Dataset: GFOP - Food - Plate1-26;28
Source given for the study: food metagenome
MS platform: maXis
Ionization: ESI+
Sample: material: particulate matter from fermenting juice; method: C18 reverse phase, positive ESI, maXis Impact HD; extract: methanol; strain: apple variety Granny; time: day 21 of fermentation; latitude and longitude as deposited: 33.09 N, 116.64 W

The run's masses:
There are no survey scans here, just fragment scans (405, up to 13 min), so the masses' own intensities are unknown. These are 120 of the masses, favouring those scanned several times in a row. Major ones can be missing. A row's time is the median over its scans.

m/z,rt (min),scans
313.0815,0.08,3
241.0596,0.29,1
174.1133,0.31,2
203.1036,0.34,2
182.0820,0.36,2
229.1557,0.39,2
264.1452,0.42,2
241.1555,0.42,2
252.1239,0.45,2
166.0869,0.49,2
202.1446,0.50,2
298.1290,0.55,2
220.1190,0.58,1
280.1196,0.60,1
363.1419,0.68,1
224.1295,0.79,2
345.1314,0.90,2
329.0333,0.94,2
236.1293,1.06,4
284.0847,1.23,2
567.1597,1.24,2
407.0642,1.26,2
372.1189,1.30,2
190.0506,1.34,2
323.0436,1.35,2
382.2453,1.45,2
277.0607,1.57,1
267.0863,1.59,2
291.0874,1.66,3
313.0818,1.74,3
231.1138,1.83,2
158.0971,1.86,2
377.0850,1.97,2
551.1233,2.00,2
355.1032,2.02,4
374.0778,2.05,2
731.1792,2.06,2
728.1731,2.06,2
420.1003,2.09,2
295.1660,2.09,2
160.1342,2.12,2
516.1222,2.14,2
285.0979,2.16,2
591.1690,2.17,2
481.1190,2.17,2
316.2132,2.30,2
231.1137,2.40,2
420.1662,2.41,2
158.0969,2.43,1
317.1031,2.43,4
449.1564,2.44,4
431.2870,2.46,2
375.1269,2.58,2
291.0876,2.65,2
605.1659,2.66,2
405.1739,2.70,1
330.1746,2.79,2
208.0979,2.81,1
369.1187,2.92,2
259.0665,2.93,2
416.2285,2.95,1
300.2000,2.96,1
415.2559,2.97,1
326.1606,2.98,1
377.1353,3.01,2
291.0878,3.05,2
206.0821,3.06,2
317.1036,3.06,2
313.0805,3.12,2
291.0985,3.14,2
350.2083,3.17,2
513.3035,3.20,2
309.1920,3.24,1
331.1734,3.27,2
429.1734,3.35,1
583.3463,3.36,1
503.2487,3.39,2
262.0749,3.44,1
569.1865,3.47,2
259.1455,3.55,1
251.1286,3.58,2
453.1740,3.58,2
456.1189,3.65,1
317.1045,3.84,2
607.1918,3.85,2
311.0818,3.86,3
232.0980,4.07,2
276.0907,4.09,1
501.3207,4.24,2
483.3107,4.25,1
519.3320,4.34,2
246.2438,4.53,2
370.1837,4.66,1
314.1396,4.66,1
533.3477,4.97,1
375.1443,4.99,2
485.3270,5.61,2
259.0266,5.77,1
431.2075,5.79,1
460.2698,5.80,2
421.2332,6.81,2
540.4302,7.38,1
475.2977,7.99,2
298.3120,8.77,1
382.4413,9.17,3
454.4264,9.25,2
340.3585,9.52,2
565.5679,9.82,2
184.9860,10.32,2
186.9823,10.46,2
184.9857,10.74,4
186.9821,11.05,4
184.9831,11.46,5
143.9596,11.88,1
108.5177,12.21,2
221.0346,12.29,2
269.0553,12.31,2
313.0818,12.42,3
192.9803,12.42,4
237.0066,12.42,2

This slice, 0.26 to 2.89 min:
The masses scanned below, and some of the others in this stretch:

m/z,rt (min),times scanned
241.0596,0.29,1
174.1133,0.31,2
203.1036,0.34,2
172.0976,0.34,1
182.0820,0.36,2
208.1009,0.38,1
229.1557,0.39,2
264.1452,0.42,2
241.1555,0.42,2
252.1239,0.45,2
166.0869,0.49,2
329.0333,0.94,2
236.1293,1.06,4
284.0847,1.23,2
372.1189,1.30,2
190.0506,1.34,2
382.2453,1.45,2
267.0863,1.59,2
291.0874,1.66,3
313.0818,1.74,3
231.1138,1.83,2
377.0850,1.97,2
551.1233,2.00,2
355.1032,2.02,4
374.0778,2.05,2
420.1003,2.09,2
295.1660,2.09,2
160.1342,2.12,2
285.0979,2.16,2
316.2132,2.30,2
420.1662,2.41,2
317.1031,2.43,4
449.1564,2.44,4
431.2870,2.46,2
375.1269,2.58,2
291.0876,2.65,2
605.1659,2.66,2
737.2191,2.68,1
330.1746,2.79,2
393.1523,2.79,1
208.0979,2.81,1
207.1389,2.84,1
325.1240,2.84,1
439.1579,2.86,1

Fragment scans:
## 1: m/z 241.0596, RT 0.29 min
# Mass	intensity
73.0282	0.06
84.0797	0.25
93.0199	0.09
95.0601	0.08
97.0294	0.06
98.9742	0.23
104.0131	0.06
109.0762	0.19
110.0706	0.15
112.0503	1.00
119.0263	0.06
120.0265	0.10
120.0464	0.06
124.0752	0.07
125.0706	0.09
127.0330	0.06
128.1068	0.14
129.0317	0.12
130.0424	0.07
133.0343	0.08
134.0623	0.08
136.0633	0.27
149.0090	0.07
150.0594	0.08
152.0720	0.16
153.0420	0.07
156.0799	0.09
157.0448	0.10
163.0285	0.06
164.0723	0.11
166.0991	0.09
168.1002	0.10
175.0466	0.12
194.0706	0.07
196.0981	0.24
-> The ion is C8H14KN2O4+. This ion alone may not settle the call.

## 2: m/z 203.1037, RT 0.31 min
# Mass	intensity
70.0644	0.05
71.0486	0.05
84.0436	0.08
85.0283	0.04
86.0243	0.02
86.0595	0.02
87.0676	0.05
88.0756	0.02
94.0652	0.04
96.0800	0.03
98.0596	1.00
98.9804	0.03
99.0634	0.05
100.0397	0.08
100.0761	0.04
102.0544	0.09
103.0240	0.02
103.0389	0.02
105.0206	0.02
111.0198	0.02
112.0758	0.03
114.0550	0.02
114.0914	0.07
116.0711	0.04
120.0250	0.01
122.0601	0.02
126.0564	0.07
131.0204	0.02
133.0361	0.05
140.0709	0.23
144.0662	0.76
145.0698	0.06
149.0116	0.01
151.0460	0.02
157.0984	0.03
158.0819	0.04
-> The ion is C8H15N2O4+.
Peaks:
  m/z 144.0662 C6H10NO3+ loss of C2H5NO
  m/z 140.0709 C7H10NO2+ loss of CH5NO2
  m/z 114.0914 C6H12NO+ loss of C2H3NO3
  m/z 102.0544 C4H8NO2+
  m/z 100.0761 C5H10NO+
  m/z 100.0397 C4H6NO2+
  m/z 98.0596 C5H8NO+
  m/z 84.0436 C4H6NO+
  m/z 71.0486 C4H7O+
  m/z 70.0644 C4H8N+

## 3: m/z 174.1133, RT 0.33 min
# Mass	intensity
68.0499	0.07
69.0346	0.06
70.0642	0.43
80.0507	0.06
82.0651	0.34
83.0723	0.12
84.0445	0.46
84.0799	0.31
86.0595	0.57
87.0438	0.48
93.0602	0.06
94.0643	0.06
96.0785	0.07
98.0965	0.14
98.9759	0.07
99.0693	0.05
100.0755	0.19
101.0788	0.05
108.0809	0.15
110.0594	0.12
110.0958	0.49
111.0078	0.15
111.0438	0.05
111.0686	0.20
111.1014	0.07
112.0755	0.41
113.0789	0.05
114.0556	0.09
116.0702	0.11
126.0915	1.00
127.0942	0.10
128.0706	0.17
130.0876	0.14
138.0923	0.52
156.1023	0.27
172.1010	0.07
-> C8H16NO3+; most likely C8H15NO3 as [M+H]+. No structure assigned.
Peaks:
  m/z 156.1023 C8H14NO2+ loss of H2O
  m/z 138.0923 C8H12NO+ loss of 2 H2O
  m/z 128.0706 C6H10NO2+ loss of C2H6O
  m/z 126.0915 C7H12NO+ loss of CH4O2
  m/z 116.0702 C5H10NO2+ loss of C3H6O
  m/z 114.0556 C5H8NO2+ loss of C3H8O
  m/z 112.0755 C6H10NO+ loss of C2H6O2
  m/z 111.0438 C6H7O2+
  m/z 110.0958 C7H12N+ loss of CH2O2 + H2O
  m/z 110.0594 C6H8NO+
  m/z 108.0809 C7H10N+
  m/z 100.0755 C5H10NO+ loss of C3H6O2
  m/z 98.0965 C6H12N+ loss of C2H4O3
  m/z 94.0643 C6H8N+
  m/z 87.0438 C4H7O2+ loss of C4H9NO
  m/z 86.0595 C4H8NO+ loss of C4H8O2
  m/z 84.0799 C5H10N+ loss of C3H6O3
  m/z 84.0445 C4H6NO+ loss of C4H10O2
  m/z 82.0651 C5H8N+ loss of C3H8O3
  m/z 68.0499 C4H6N+

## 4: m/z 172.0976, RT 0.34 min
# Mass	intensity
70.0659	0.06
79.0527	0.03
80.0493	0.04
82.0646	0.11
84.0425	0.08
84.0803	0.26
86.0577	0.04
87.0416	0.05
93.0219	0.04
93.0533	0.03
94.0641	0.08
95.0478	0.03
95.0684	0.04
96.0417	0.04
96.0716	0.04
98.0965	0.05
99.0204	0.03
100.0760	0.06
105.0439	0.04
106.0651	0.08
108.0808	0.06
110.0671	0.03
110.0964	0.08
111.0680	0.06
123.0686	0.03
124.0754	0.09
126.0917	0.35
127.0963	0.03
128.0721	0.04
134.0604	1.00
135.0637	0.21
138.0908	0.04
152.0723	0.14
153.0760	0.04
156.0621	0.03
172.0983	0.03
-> C8H14NO3+; most likely C8H13NO3 as [M+H]+. No structure assigned.

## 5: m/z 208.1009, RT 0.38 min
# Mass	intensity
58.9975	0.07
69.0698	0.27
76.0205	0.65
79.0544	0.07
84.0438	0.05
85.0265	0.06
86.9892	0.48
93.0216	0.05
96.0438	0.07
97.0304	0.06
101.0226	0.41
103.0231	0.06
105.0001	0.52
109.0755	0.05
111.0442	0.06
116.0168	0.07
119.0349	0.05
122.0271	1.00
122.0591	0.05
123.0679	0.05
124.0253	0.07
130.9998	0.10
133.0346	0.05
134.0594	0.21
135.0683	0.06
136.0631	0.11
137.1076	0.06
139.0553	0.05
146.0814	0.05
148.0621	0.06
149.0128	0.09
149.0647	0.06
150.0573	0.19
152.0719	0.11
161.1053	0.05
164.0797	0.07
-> C8H18NO3S+; most likely C8H17NO3S as [M+H]+. No structure assigned.
Ranked candidates for C8H17NO3S [M+H]+:
  Felinine, CC(C)(CCO)SCC(N)C(=O)O (0.32)
  CCCCC(O)NC(CS)C(=O)O (in silico) (0.05)
  S-(4-hydroxy-3-methylbutan-2-yl)-cysteine, CC(CO)C(C)SCC(N)C(=O)O (0.03)
  none of these (0.60)
Peaks:
  m/z 146.0814 C6H12NO3+ loss of C2H6S
  m/z 122.0271 C3H8NO2S+ loss of C5H10O
  m/z 111.0442 C6H7O2+
  m/z 105.0001 C3H5O2S+
  m/z 101.0226 C4H5O3+
  m/z 96.0438 C5H6NO+
  m/z 86.9892 C3H3OS+
  m/z 84.0438 C4H6NO+
  m/z 79.0544 C6H7+
  m/z 69.0698 C5H9+

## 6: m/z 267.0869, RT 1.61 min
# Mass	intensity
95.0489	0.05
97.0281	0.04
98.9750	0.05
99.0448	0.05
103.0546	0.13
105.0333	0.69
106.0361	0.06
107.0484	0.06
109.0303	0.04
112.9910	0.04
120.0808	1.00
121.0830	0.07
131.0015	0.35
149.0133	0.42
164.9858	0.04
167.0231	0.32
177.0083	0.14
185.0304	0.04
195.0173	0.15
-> Neutral losses: C6H10O5 to 105.0333. Low-mass fragments fit 120.0808 C8H10N+, 103.0546 C8H7+.

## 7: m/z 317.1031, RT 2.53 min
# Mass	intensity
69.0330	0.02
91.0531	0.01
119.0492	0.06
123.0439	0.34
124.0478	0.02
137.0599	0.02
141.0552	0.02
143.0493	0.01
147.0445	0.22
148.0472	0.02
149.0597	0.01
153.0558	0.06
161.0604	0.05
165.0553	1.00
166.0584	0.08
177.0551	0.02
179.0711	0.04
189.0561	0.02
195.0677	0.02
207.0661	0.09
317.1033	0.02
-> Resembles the [M+H]+ spectrum of 3`,4,4`,5,7-Pentahydroxyflavan (Oc1cc(O)c2c(c1)OC(c1ccc(O)c(O)c1)CC2O, m/z 291.0863); the precursor differs by +C2H2. 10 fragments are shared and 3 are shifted. That gives C17H16O6 ([M+H]+). Likely change: C2H2 more (two carbons and a double bond). The scaffold is a hypothesis.
Peaks:
  m/z 317.1033 C17H17O6+ precursor
  m/z 207.0661 C11H11O4+
  m/z 179.0711 C10H11O3+
  m/z 177.0551 C10H9O3+
  m/z 165.0553 C9H9O3+
  m/z 161.0604 C10H9O2+
  m/z 149.0597 C9H9O2+
  m/z 147.0445 C9H7O2+
  m/z 143.0493 C10H7O+
  m/z 137.0599 C8H9O2+
  m/z 123.0439 C7H7O2+
  m/z 119.0492 C8H7O+

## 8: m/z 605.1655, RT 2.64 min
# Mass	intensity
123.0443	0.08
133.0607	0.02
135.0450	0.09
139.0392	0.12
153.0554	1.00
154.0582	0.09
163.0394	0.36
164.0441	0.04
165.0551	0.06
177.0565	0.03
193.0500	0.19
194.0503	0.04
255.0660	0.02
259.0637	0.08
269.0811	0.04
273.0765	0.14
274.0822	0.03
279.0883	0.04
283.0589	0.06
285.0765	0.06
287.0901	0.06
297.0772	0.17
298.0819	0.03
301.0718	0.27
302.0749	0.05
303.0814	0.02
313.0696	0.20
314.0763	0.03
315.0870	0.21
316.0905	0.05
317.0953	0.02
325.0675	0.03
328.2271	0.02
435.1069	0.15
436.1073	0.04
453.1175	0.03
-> C32H29O12+; most likely C32H28O12 as [M+H]+. No structure assigned. Likely class: Flavonoids.
Peaks:
  m/z 435.1069 C24H19O8+
  m/z 315.0870 C17H15O6+
  m/z 313.0696 C17H13O6+
  m/z 301.0718 C16H13O6+
  m/z 297.0772 C17H13O5+
  m/z 285.0765 C16H13O5+
  m/z 273.0765 C15H13O5+
  m/z 193.0500 C10H9O4+
  m/z 165.0551 C9H9O3+
  m/z 163.0394 C9H7O3+
  m/z 153.0554 C8H9O3+
  m/z 139.0392 C7H7O3+
  m/z 135.0450 C8H7O2+
  m/z 123.0443 C7H7O2+

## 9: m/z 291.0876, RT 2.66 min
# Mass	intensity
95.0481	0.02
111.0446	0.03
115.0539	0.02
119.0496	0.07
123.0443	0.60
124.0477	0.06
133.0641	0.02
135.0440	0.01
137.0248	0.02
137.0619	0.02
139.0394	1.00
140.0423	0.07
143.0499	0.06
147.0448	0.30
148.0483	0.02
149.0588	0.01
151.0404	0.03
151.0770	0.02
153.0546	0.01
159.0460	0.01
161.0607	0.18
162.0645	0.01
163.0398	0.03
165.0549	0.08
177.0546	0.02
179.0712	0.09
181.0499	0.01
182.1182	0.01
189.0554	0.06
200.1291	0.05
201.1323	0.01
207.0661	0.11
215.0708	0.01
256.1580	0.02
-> Level 2: epicatechin | C15H14O6 | [M+H]+ | Oc1cc(O)c2c(c1)OC(c1ccc(O)c(O)c1)C(O)C2 Ambiguous: 3`,4,4`,5,7-Pentahydroxyflavan (Oc1cc(O)c2c(c1)OC(c1ccc(O)c(O)c1)CC2O) fits too.
Peaks:
  m/z 207.0661 C11H11O4+ loss of C4H4O2
  m/z 189.0554 C11H9O3+
  m/z 179.0712 C10H11O3+
  m/z 177.0546 C10H9O3+
  m/z 165.0549 C9H9O3+
  m/z 163.0398 C9H7O3+
  m/z 161.0607 C10H9O2+
  m/z 153.0546 C8H9O3+
  m/z 147.0448 C9H7O2+
  m/z 143.0499 C10H7O+
  m/z 139.0394 C7H7O3+
  m/z 135.0440 C8H7O2+
  m/z 133.0641 C9H9O+
  m/z 123.0443 C7H7O2+
  m/z 119.0496 C8H7O+
  m/z 115.0539 C9H7+
  m/z 111.0446 C6H7O2+

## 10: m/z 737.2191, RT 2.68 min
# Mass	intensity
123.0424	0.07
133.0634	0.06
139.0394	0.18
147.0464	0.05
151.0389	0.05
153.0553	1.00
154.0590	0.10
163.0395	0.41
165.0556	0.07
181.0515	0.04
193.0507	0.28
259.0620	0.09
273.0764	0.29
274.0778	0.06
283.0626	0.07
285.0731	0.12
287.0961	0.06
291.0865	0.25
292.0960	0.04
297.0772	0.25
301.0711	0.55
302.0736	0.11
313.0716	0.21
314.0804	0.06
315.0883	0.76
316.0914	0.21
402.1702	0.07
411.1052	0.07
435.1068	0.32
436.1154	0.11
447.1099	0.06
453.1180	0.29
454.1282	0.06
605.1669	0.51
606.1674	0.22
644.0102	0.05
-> Low-mass fragments fit 153.0553 C8H9O3+, 139.0394 C7H7O3+.

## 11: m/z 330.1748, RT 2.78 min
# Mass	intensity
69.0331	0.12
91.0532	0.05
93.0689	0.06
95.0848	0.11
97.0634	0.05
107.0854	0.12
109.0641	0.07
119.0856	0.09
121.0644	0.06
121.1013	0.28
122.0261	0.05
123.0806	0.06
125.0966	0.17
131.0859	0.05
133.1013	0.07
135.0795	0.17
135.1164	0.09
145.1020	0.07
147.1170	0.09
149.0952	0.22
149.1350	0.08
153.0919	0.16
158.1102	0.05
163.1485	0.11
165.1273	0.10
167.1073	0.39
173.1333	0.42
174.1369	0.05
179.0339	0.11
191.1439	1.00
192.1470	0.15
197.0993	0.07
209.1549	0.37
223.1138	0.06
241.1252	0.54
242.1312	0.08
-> The ion is C16H28NO4S+.
Peaks:
  m/z 241.1252 C13H21O2S+ loss of C3H7NO2
  m/z 197.0993 C11H17OS+
  m/z 191.1439 C13H19O+
  m/z 179.0339 C9H7O4+
  m/z 173.1333 C13H17+
  m/z 167.1073 C10H15O2+
  m/z 165.1273 C11H17O+
  m/z 163.1485 C12H19+
  m/z 153.0919 C9H13O2+
  m/z 147.1170 C11H15+
  m/z 145.1020 C11H13+
  m/z 135.1164 C10H15+
  m/z 133.1013 C10H13+
  m/z 131.0859 C10H11+
  m/z 125.0966 C8H13O+
  m/z 123.0806 C8H11O+
  m/z 121.1013 C9H13+
  m/z 121.0644 C8H9O+
  m/z 119.0856 C9H11+
  m/z 109.0641 C7H9O+
  m/z 107.0854 C8H11+
  m/z 95.0848 C7H11+
  m/z 69.0331 C4H5O+

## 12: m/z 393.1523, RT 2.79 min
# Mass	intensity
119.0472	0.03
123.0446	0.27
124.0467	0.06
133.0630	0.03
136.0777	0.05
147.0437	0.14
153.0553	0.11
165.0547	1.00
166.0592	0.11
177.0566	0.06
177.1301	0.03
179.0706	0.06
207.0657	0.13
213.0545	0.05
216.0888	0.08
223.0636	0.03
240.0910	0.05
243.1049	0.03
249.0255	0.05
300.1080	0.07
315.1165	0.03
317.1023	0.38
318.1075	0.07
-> [M+H]+ of C16H20N6O6; best candidate, uncertain: COC(=O)NC(C(=O)OC)C(O)Cc1c(C)nc2n(C)c3nc[nH]c3c(=O)n12. A better scan would help confirm this.
Ranked candidates for C16H20N6O6 [M+H]+:
  COC(=O)NC(C(=O)OC)C(O)Cc1c(C)nc2n(C)c3nc[nH]c3c(=O)n12 (0.56)
  none of these (0.44)
Peaks:
  m/z 317.1023 C15H15N3O5+•
  m/z 300.1080 C14H14N5O3+ loss of C2H7NO3
  m/z 249.0255 C9H5N4O5+
  m/z 216.0888 C10H10N5O+
  m/z 207.0657 C11H11O4+
  m/z 179.0706 C10H11O3+
  m/z 165.0547 C9H9O3+
  m/z 153.0553 C8H9O3+
  m/z 147.0437 C9H7O2+
  m/z 123.0446 C7H7O2+

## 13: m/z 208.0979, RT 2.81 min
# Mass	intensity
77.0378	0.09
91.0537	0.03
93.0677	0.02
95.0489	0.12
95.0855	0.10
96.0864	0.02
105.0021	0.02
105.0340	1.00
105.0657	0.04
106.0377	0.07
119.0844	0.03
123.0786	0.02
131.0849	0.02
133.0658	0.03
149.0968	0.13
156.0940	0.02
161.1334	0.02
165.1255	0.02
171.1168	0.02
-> Tentative composition C11H14NO3+. This spectrum alone may not be enough to confirm it.
Peaks:
  m/z 149.0968 C10H13O+ loss of CHNO2
  m/z 105.0340 C7H5O+
  m/z 95.0855 C7H11+
  m/z 95.0489 C6H7O+
  m/z 77.0378 C6H5+

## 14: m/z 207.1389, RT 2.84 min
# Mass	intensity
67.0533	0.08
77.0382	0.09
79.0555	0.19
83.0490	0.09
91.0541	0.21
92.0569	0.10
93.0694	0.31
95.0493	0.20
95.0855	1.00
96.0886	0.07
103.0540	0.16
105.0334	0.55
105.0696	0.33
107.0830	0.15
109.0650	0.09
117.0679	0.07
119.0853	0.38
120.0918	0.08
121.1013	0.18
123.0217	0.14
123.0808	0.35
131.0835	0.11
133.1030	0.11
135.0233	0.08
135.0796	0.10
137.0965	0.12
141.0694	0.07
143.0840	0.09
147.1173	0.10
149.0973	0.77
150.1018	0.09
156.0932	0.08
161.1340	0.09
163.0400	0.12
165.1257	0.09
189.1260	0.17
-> C13H19O2+; most likely C13H18O2 as [M+H]+. No structure assigned.
Ranked candidates for C13H18O2 [M+H]+:
  4-Oxo-b-ionone, CC(=O)C=CC1=C(C)C(=O)CCC1(C)C (0.06)
  3,5,5-trimethyl-4-[(E)-3-oxobut-1-enyl]cyclohex-3-en-1-one, CC(=O)C=CC1=C(C)CC(=O)CC1(C)C (0.04)
  none of these (0.90)
Peaks:
  m/z 147.1173 C11H15+ loss of C2H4O2
  m/z 141.0694 C11H9+
  m/z 137.0965 C9H13O+ loss of C4H6O
  m/z 123.0808 C8H11O+ loss of C5H8O
  m/z 121.1013 C9H13+ loss of C4H6O2
  m/z 119.0853 C9H11+ loss of C4H8O2
  m/z 109.0650 C7H9O+ loss of C6H10O
  m/z 105.0696 C8H9+
  m/z 105.0334 C7H5O+
  m/z 103.0540 C8H7+
  m/z 95.0855 C7H11+
  m/z 95.0493 C6H7O+
  m/z 93.0694 C7H9+
  m/z 91.0541 C7H7+
  m/z 83.0490 C5H7O+
  m/z 77.0382 C6H5+

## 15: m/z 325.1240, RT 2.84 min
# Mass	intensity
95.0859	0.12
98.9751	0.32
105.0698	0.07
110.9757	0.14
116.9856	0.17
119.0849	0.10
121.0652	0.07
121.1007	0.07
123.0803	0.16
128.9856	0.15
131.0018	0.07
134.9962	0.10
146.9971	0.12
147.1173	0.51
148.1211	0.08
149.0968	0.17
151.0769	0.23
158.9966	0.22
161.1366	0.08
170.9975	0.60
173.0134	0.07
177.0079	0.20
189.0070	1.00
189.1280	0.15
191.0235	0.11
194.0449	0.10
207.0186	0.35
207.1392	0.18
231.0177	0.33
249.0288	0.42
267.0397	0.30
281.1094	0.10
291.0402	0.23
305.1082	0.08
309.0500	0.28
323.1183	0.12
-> Reads as metal adduct ion.

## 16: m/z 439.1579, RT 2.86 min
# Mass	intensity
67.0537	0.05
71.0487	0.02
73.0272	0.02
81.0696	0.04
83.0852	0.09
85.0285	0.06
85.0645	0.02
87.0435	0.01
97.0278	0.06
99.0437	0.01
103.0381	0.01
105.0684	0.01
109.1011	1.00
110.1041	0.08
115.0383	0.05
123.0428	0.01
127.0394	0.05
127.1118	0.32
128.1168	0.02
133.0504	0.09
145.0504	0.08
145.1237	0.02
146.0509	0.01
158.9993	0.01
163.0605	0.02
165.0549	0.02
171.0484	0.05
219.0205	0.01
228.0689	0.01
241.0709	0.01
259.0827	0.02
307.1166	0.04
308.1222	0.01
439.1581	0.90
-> Tentative composition C19H28NaO10+. This ion alone may not settle the call.
Peaks:
  m/z 439.1581 C19H28NaO10+ precursor
  m/z 307.1166 C14H20NaO6+
  m/z 145.0504 C6H9O4+
  m/z 133.0504 C5H9O4+
  m/z 127.1118 C8H15O+
  m/z 127.0394 C6H7O3+
  m/z 115.0383 C5H7O3+
  m/z 109.1011 C8H13+
  m/z 97.0278 C5H5O2+
  m/z 85.0285 C4H5O2+
  m/z 83.0852 C6H11+
  m/z 67.0537 C5H7+

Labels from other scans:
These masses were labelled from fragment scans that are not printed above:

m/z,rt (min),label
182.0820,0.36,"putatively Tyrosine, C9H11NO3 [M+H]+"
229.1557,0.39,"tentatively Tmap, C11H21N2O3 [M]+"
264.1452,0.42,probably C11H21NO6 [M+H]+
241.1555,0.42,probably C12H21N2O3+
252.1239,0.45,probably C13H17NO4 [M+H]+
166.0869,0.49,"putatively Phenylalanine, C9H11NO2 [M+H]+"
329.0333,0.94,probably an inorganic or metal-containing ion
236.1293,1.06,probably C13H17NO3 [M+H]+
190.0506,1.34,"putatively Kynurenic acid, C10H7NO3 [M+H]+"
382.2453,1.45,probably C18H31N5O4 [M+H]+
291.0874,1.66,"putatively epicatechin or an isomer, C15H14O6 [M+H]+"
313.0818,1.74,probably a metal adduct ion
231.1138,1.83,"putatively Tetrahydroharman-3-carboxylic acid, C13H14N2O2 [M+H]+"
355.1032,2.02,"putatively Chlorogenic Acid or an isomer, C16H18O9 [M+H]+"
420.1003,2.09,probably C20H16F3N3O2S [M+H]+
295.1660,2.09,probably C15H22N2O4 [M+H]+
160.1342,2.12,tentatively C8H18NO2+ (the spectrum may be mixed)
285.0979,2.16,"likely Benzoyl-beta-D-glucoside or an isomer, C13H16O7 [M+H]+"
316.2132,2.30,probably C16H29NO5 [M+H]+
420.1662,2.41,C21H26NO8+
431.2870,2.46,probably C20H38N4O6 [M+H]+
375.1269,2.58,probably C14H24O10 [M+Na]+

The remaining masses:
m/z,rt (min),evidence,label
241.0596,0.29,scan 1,probably C8H14KN2O4+
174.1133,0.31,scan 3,probably C8H15NO3 [M+H]+
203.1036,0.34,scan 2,C8H15N2O4+
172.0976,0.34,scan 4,probably C8H13NO3 [M+H]+
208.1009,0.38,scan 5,probably C8H17NO3S [M+H]+
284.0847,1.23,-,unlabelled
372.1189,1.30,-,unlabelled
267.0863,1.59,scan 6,unlabelled
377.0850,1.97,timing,probably [M+Na]+ of the molecule that gives 355.1032 (putatively Chlorogenic Acid or an isomer)
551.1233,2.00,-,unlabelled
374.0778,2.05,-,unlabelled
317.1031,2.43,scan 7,probably C17H16O6 [M+H]+
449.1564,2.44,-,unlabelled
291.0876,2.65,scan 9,"putatively epicatechin or an isomer, C15H14O6 [M+H]+"
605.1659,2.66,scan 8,probably C32H28O12 [M+H]+
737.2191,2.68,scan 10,unlabelled
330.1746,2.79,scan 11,C16H28NO4S+
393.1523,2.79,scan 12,"tentatively COC(=O)NC(C(=O)OC)C(O)Cc1c(C)nc2n(C)c3nc[nH]c3c(=O)n12, C16H20N6O6 [M+H]+"
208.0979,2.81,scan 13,tentatively C11H14NO3+
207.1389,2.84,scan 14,probably C13H18O2 [M+H]+
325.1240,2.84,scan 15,probably a metal adduct ion
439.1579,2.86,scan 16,tentatively C19H28NaO10+

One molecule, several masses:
- At 2.02 min, 2 masses probably come from one molecule, putatively Chlorogenic Acid or an isomer (C16H18O9): 355.1032 [M+H]+ and 377.0850 [M+Na]+.